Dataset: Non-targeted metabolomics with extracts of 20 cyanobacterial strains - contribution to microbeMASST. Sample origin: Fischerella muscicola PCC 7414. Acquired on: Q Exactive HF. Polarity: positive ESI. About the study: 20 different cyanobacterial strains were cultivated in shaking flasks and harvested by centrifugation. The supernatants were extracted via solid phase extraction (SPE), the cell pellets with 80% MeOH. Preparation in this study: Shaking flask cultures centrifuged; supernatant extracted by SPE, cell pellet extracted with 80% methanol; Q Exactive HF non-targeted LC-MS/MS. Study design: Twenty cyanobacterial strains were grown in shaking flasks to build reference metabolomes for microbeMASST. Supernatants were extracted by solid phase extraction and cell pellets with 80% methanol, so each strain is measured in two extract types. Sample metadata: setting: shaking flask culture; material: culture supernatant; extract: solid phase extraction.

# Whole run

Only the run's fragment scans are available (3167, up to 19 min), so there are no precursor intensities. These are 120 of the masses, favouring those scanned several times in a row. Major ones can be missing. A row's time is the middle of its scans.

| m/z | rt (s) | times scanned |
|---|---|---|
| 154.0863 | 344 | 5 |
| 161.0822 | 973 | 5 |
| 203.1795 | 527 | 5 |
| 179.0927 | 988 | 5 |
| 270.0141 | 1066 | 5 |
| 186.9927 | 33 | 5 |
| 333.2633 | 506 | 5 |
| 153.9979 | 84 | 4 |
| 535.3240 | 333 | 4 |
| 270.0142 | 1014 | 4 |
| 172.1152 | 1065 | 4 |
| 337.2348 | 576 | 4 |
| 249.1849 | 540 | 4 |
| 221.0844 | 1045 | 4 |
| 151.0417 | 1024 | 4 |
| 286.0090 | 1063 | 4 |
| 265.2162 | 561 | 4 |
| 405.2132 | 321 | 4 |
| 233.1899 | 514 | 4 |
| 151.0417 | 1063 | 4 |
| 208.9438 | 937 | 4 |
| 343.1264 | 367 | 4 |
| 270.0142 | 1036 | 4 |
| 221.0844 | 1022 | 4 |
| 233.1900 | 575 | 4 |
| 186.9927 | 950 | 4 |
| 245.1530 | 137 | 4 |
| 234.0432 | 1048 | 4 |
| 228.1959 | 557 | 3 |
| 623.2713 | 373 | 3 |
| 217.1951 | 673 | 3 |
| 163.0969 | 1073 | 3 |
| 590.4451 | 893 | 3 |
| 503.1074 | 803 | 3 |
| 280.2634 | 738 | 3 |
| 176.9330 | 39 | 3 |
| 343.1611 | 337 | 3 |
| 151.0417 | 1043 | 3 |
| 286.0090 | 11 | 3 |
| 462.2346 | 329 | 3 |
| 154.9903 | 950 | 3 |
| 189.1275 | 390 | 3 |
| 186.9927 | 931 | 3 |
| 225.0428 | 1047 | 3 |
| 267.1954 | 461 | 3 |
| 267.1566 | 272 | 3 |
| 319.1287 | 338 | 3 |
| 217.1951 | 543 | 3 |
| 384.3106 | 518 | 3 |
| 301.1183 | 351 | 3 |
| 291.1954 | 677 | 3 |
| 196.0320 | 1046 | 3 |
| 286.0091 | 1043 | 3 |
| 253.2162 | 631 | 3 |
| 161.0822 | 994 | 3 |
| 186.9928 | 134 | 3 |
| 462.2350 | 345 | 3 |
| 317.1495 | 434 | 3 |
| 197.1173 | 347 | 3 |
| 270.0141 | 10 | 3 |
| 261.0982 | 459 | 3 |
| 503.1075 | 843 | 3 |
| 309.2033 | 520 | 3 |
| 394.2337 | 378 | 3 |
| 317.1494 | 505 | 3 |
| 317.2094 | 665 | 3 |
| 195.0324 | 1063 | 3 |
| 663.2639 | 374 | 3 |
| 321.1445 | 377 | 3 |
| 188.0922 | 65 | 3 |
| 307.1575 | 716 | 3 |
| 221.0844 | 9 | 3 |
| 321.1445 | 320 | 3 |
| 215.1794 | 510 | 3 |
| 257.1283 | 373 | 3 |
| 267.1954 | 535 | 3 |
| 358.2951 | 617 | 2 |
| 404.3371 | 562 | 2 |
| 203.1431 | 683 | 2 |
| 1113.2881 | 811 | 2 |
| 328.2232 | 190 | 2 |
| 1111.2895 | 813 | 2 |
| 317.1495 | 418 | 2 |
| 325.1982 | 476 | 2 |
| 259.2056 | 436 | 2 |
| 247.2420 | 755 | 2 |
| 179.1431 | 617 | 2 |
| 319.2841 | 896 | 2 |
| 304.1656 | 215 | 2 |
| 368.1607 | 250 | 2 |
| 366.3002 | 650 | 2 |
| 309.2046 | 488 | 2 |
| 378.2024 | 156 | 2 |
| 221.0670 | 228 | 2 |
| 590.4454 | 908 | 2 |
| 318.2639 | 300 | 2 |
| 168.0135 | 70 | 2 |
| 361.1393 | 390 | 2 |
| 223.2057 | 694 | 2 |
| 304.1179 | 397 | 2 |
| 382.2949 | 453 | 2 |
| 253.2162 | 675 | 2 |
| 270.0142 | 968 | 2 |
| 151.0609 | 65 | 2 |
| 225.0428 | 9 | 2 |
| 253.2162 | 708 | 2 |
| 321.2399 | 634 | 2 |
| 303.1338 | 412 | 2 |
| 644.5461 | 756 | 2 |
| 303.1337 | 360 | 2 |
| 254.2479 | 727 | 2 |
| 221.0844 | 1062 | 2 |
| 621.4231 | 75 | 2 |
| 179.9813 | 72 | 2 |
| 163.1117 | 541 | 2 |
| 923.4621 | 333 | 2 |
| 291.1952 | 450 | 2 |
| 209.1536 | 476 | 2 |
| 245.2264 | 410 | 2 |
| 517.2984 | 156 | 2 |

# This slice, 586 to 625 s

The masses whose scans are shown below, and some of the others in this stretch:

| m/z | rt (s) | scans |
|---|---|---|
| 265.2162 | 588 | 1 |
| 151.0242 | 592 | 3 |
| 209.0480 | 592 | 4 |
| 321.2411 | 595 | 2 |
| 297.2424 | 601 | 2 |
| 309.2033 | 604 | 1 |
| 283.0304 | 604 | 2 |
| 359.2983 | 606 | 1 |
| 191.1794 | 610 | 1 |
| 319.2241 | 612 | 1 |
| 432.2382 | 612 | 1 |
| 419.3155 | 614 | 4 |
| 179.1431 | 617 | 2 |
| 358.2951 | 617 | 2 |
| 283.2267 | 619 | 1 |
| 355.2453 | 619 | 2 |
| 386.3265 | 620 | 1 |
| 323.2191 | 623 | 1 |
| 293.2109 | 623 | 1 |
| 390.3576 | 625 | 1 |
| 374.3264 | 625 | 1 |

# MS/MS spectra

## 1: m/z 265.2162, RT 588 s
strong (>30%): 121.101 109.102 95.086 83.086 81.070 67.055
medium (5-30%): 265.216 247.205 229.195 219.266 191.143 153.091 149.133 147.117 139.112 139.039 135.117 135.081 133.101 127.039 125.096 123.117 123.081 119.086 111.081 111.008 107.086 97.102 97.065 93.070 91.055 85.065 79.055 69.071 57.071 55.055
The ion is C17H29O2+. Confidence 1.00. Likely class: Fatty Acyls.
Peaks: 55.055 C4H7+ | 57.071 C4H9+ | 67.055 C5H7+ loss of C12H22O2 | 69.071 C5H9+ loss of C12H20O2 | 79.055 C6H7+ loss of C11H22O2 | 81.070 C6H9+ loss of C11H20O2 | 83.086 C6H11+ loss of C11H18O2 | 85.065 C5H9O+ loss of C12H20O | 91.055 C7H7+ loss of C10H22O2 | 93.070 C7H9+ loss of C10H20O2 | 95.086 C7H11+ loss of C10H18O2 | 97.065 C6H9O+ loss of C11H20O | 97.102 C7H13+ loss of C10H16O2 | 107.086 C8H11+ loss of C9H18O2 | 109.102 C8H13+ loss of C9H16O2 | 111.081 C7H11O+ loss of C10H18O | 119.086 C9H11+ loss of C8H18O2 | 121.101 C9H13+ loss of C8H16O2 | 123.081 C8H11O+ loss of C9H18O | 123.117 C9H15+ loss of C8H14O2 | 125.096 C8H13O+ loss of C9H16O | 133.101 C10H13+ loss of C7H16O2 | 135.081 C9H11O+ loss of C8H18O | 135.117 C10H15+ loss of C7H14O2 | 139.112 C9H15O+ loss of C8H14O | 147.117 C11H15+ loss of C6H14O2 | 149.133 C11H17+ loss of C6H12O2 | 153.091 C9H13O2+ loss of C8H16 | 191.143 C13H19O+ loss of C4H10O | 229.195 C17H25+ loss of 2 H2O | 265.216 precursor

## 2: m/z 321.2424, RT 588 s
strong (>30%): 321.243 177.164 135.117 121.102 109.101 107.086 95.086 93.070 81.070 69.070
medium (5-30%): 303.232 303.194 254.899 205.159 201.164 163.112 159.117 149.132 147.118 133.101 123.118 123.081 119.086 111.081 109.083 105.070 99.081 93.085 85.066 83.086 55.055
The ion is C20H33O3+. Confidence 1.00.
Peaks: 55.055 C4H7+ | 69.070 C5H9+ | 81.070 C6H9+ | 83.086 C6H11+ | 85.066 C5H9O+ | 93.070 C7H9+ | 95.086 C7H11+ | 99.081 C6H11O+ | 105.070 C8H9+ | 107.086 C8H11+ | 109.101 C8H13+ | 111.081 C7H11O+ | 119.086 C9H11+ | 121.102 C9H13+ | 123.081 C8H11O+ loss of C12H22O2 | 123.118 C9H15+ loss of C11H18O3 | 133.101 C10H13+ loss of C10H20O3 | 135.117 C10H15+ loss of C10H18O3 | 147.118 C11H15+ loss of C9H18O3 | 149.132 C11H17+ loss of C9H16O3 | 159.117 C12H15+ loss of C8H18O3 | 163.112 C11H15O+ loss of C9H18O2 | 177.164 C13H21+ loss of C7H12O3 | 201.164 C15H21+ loss of C5H12O3 | 205.159 C14H21O+ loss of C6H12O2 | 303.232 C20H31O2+ loss of H2O | 321.243 precursor

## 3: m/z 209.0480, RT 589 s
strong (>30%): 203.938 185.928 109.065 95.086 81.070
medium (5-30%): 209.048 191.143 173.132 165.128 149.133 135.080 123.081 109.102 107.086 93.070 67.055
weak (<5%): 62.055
Reads as inorganic or metal-containing ion. A better scan would help confirm this. Confidence 0.78.

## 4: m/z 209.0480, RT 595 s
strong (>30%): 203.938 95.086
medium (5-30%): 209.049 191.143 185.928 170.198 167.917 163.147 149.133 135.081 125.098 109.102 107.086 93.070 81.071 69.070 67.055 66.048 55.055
Reads as inorganic or metal-containing ion. Confidence 0.80.

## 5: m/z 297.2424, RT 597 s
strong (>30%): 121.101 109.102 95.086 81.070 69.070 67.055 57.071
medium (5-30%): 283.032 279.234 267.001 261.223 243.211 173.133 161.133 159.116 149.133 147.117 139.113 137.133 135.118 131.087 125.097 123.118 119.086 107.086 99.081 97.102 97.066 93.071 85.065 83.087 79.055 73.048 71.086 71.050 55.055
Tentatively the lipid FA 18:1;O2 (C18H34O4, [M+H-H2O]+). Confidence 0.54.
Peaks: 55.055 C4H7+ | 57.071 C4H9+ | 67.055 C5H7+ | 69.070 C5H9+ | 71.050 C4H7O+ | 71.086 C5H11+ | 79.055 C6H7+ | 81.070 C6H9+ | 83.087 C6H11+ | 85.065 C5H9O+ | 93.071 C7H9+ | 95.086 C7H11+ | 97.066 C6H9O+ | 97.102 C7H13+ | 99.081 C6H11O+ loss of C12H22O2 | 107.086 C8H11+ loss of C10H22O3 | 109.102 C8H13+ loss of C10H20O3 | 119.086 C9H11+ | 121.101 C9H13+ loss of C9H20O3 | 123.118 C9H15+ loss of C9H18O3 | 125.097 C8H13O+ loss of C10H20O2 | 131.087 C10H11+ | 135.118 C10H15+ loss of C8H18O3 | 137.133 C10H17+ loss of C8H16O3 | 139.113 C9H15O+ loss of C9H18O2 | 147.117 C11H15+ | 149.133 C11H17+ loss of C7H16O3 | 159.116 C12H15+ | 161.133 C12H17+ | 243.211 C18H27+ loss of 3 H2O | 261.223 C18H29O+ loss of 2 H2O

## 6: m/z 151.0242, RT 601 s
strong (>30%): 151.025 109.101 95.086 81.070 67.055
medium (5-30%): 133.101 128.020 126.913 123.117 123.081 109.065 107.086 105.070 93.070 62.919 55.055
Not annotated.

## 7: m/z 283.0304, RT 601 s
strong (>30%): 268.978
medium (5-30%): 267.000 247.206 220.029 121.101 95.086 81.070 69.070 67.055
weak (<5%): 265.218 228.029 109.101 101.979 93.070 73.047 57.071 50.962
Low-mass fragments fit 81.070 C6H9+, 69.070 C5H9+, 67.055 C5H7+.

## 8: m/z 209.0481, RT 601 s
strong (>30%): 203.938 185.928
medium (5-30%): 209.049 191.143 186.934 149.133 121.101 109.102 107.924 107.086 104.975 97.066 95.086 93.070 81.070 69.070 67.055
Reads as inorganic or metal-containing ion. Confidence 0.80.

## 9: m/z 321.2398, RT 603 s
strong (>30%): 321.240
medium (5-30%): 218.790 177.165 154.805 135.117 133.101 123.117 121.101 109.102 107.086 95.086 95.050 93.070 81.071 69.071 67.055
Best ion formula, uncertain: C18H34NaO3+. This spectrum alone may not be enough to confirm it. Confidence 0.63.
Peaks: 67.055 C5H7+ | 69.071 C5H9+ | 81.071 C6H9+ | 93.070 C7H9+ | 95.050 C6H7O+ | 95.086 C7H11+ | 107.086 C8H11+ | 109.102 C8H13+ | 121.101 C9H13+ | 123.117 C9H15+ loss of C9H19NaO3 | 133.101 C10H13+ | 135.117 C10H15+ | 177.165 C13H21+ | 321.240 precursor
Chance of each structure for C18H34O3 [M+Na]+: FA 18:1+1O, CCCCCCCCC1OC1CCCCCCCC(=O)O, p=0.15 | none of these, p=0.85

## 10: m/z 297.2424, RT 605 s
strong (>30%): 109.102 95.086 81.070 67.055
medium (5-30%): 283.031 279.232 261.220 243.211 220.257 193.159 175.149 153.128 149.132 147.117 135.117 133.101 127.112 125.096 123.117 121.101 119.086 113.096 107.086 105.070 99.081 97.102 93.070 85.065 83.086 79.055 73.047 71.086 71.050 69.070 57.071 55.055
Tentatively the lipid FA 18:1;O2 (C18H34O4, [M+H-H2O]+). Confidence 0.54.
Peaks: 55.055 C4H7+ | 57.071 C4H9+ | 67.055 C5H7+ | 69.070 C5H9+ | 71.050 C4H7O+ | 71.086 C5H11+ | 79.055 C6H7+ | 81.070 C6H9+ | 83.086 C6H11+ | 85.065 C5H9O+ | 93.070 C7H9+ | 95.086 C7H11+ | 97.102 C7H13+ | 99.081 C6H11O+ loss of C12H22O2 | 105.070 C8H9+ | 107.086 C8H11+ loss of C10H22O3 | 109.102 C8H13+ loss of C10H20O3 | 113.096 C7H13O+ loss of C11H20O2 | 119.086 C9H11+ | 121.101 C9H13+ loss of C9H20O3 | 123.117 C9H15+ loss of C9H18O3 | 125.096 C8H13O+ loss of C10H20O2 | 127.112 C8H15O+ loss of C10H18O2 | 133.101 C10H13+ | 135.117 C10H15+ loss of C8H18O3 | 147.117 C11H15+ | 153.128 C10H17O+ loss of C8H16O2 | 193.159 C13H21O+ loss of C5H12O2 | 243.211 C18H27+ loss of 3 H2O | 279.232 C18H31O2+ loss of H2O

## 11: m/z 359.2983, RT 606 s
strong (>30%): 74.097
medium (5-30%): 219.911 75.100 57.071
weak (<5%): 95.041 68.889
Best ion formula, uncertain: C20H40NO4+. What was isolated is the M+1 isotope of that ion. Confidence 0.88.

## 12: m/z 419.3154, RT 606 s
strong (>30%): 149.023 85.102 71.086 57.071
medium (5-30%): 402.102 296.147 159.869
Low-mass fragments fit 149.023 C8H5O3+, 85.102 C6H13+, 71.086 C5H11+. Commonly read as 149.023 (phthalate), though other structures fit.

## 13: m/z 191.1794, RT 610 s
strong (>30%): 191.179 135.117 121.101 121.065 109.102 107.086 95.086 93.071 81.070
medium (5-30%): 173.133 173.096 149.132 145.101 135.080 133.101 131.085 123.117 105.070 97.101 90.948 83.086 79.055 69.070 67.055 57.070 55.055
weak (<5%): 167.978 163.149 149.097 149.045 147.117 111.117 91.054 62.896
The ion is C14H23+. Confidence 1.00.
Peaks: 55.055 C4H7+ loss of C10H16 | 57.070 C4H9+ loss of C10H14 | 67.055 C5H7+ loss of C9H16 | 69.070 C5H9+ loss of C9H14 | 79.055 C6H7+ loss of C8H16 | 81.070 C6H9+ loss of C8H14 | 83.086 C6H11+ loss of C8H12 | 93.071 C7H9+ loss of C7H14 | 95.086 C7H11+ loss of C7H12 | 97.101 C7H13+ loss of C7H10 | 105.070 C8H9+ loss of C6H14 | 107.086 C8H11+ loss of C6H12 | 109.102 C8H13+ loss of C6H10 | 121.101 C9H13+ loss of C5H10 | 123.117 C9H15+ loss of C5H8 | 133.101 C10H13+ loss of C4H10 | 135.117 C10H15+ loss of C4H8 | 147.117 C11H15+ loss of C3H8 | 149.132 C11H17+ loss of C3H6 | 163.149 C12H19+ loss of C2H4 | 191.179 precursor

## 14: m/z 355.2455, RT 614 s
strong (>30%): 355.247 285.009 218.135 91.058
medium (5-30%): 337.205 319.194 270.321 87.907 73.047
Reads as siloxane background ion. Confidence 0.95.

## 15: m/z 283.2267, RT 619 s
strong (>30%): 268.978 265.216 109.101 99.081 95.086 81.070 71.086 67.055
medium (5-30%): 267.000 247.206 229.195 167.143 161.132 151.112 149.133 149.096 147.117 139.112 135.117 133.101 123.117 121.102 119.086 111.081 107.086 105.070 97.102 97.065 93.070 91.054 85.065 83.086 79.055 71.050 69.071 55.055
Likely formula C17H30O3 ([M+H]+, ion C17H31O3+). Confidence 0.91.
Peaks: 55.055 C4H7+ | 67.055 C5H7+ | 69.071 C5H9+ | 71.050 C4H7O+ | 71.086 C5H11+ | 79.055 C6H7+ | 81.070 C6H9+ | 83.086 C6H11+ | 85.065 C5H9O+ loss of C12H22O2 | 91.054 C7H7+ | 93.070 C7H9+ loss of C10H22O3 | 95.086 C7H11+ loss of C10H20O3 | 97.065 C6H9O+ loss of C11H22O2 | 97.102 C7H13+ loss of C10H18O3 | 99.081 C6H11O+ loss of C11H20O2 | 105.070 C8H9+ | 107.086 C8H11+ loss of C9H20O3 | 109.101 C8H13+ loss of C9H18O3 | 111.081 C7H11O+ loss of C10H20O2 | 119.086 C9H11+ | 121.102 C9H13+ loss of C8H18O3 | 123.117 C9H15+ loss of C8H16O3 | 133.101 C10H13+ | 135.117 C10H15+ loss of C7H16O3 | 139.112 C9H15O+ loss of C8H16O2 | 147.117 C11H15+ | 149.096 C10H13O+ | 149.133 C11H17+ loss of C6H14O3 | 151.112 C10H15O+ loss of C7H16O2 | 167.143 C11H19O+ loss of C6H12O2 | 229.195 C17H25+ loss of 3 H2O | 247.206 C17H27O+ loss of 2 H2O | 265.216 C17H29O2+ loss of H2O

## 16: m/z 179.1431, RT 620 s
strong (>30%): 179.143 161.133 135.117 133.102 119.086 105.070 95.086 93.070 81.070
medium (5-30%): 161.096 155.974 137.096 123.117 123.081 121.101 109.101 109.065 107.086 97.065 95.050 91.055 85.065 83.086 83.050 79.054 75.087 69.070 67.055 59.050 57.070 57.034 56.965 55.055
The ion is C12H19O+. Confidence 1.00.
Peaks: 55.055 C4H7+ loss of C8H12O | 57.034 C3H5O+ loss of C9H14 | 57.070 C4H9+ loss of C8H10O | 59.050 C3H7O+ loss of C9H12 | 67.055 C5H7+ loss of C7H12O | 69.070 C5H9+ loss of C7H10O | 79.054 C6H7+ loss of C6H12O | 81.070 C6H9+ loss of C6H10O | 83.050 C5H7O+ loss of C7H12 | 83.086 C6H11+ loss of C6H8O | 85.065 C5H9O+ loss of C7H10 | 91.055 C7H7+ loss of C5H12O | 93.070 C7H9+ loss of C5H10O | 95.050 C6H7O+ loss of C6H12 | 95.086 C7H11+ loss of C5H8O | 97.065 C6H9O+ loss of C6H10 | 105.070 C8H9+ loss of C4H10O | 107.086 C8H11+ loss of C4H8O | 109.065 C7H9O+ loss of C5H10 | 109.101 C8H13+ loss of C4H6O | 119.086 C9H11+ loss of C3H8O | 121.101 C9H13+ loss of C3H6O | 123.081 C8H11O+ loss of C4H8 | 123.117 C9H15+ loss of C3H4O | 133.102 C10H13+ loss of C2H6O | 135.117 C10H15+ loss of C2H4O | 137.096 C9H13O+ loss of C3H6 | 161.133 C12H17+ loss of H2O | 179.143 precursor

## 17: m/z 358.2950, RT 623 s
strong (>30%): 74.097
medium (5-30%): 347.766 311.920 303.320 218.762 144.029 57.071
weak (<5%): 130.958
The ion is C20H40NO4+. Confidence 0.96.
Peaks: 57.071 C4H9+ | 74.097 C4H12N+

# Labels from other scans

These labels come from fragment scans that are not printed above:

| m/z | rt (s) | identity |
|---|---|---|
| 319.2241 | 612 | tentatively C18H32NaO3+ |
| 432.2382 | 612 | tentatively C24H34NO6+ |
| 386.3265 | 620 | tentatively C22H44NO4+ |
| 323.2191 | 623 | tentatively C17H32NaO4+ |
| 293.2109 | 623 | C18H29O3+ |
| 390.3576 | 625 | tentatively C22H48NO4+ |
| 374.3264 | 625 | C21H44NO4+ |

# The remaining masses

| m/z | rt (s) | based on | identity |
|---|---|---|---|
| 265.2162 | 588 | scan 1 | C17H29O2+ |
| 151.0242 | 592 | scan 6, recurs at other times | not assigned (perhaps background, or a peak's tail) |
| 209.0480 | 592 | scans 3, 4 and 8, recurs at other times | probably an inorganic or metal-containing ion (perhaps background, or a peak's tail) |
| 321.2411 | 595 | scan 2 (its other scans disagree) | C20H33O3+ |
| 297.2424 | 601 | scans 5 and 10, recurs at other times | tentatively FA 18:1;O2, C18H34O4 [M+H-H2O]+ (perhaps background, or a peak's tail) |
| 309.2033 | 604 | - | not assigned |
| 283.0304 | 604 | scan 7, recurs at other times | not assigned (perhaps background, or a peak's tail) |
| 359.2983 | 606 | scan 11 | perhaps an isotope peak of C20H40NO4+ |
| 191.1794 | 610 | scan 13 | C14H23+ |
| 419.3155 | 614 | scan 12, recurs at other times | not assigned (perhaps background, or a peak's tail) |
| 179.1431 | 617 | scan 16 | C12H19O+ |
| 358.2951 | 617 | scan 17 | C20H40NO4+ |
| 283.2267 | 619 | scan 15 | probably C17H30O3 [M+H]+ |
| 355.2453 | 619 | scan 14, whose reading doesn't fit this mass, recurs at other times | not assigned (perhaps background, or a peak's tail) |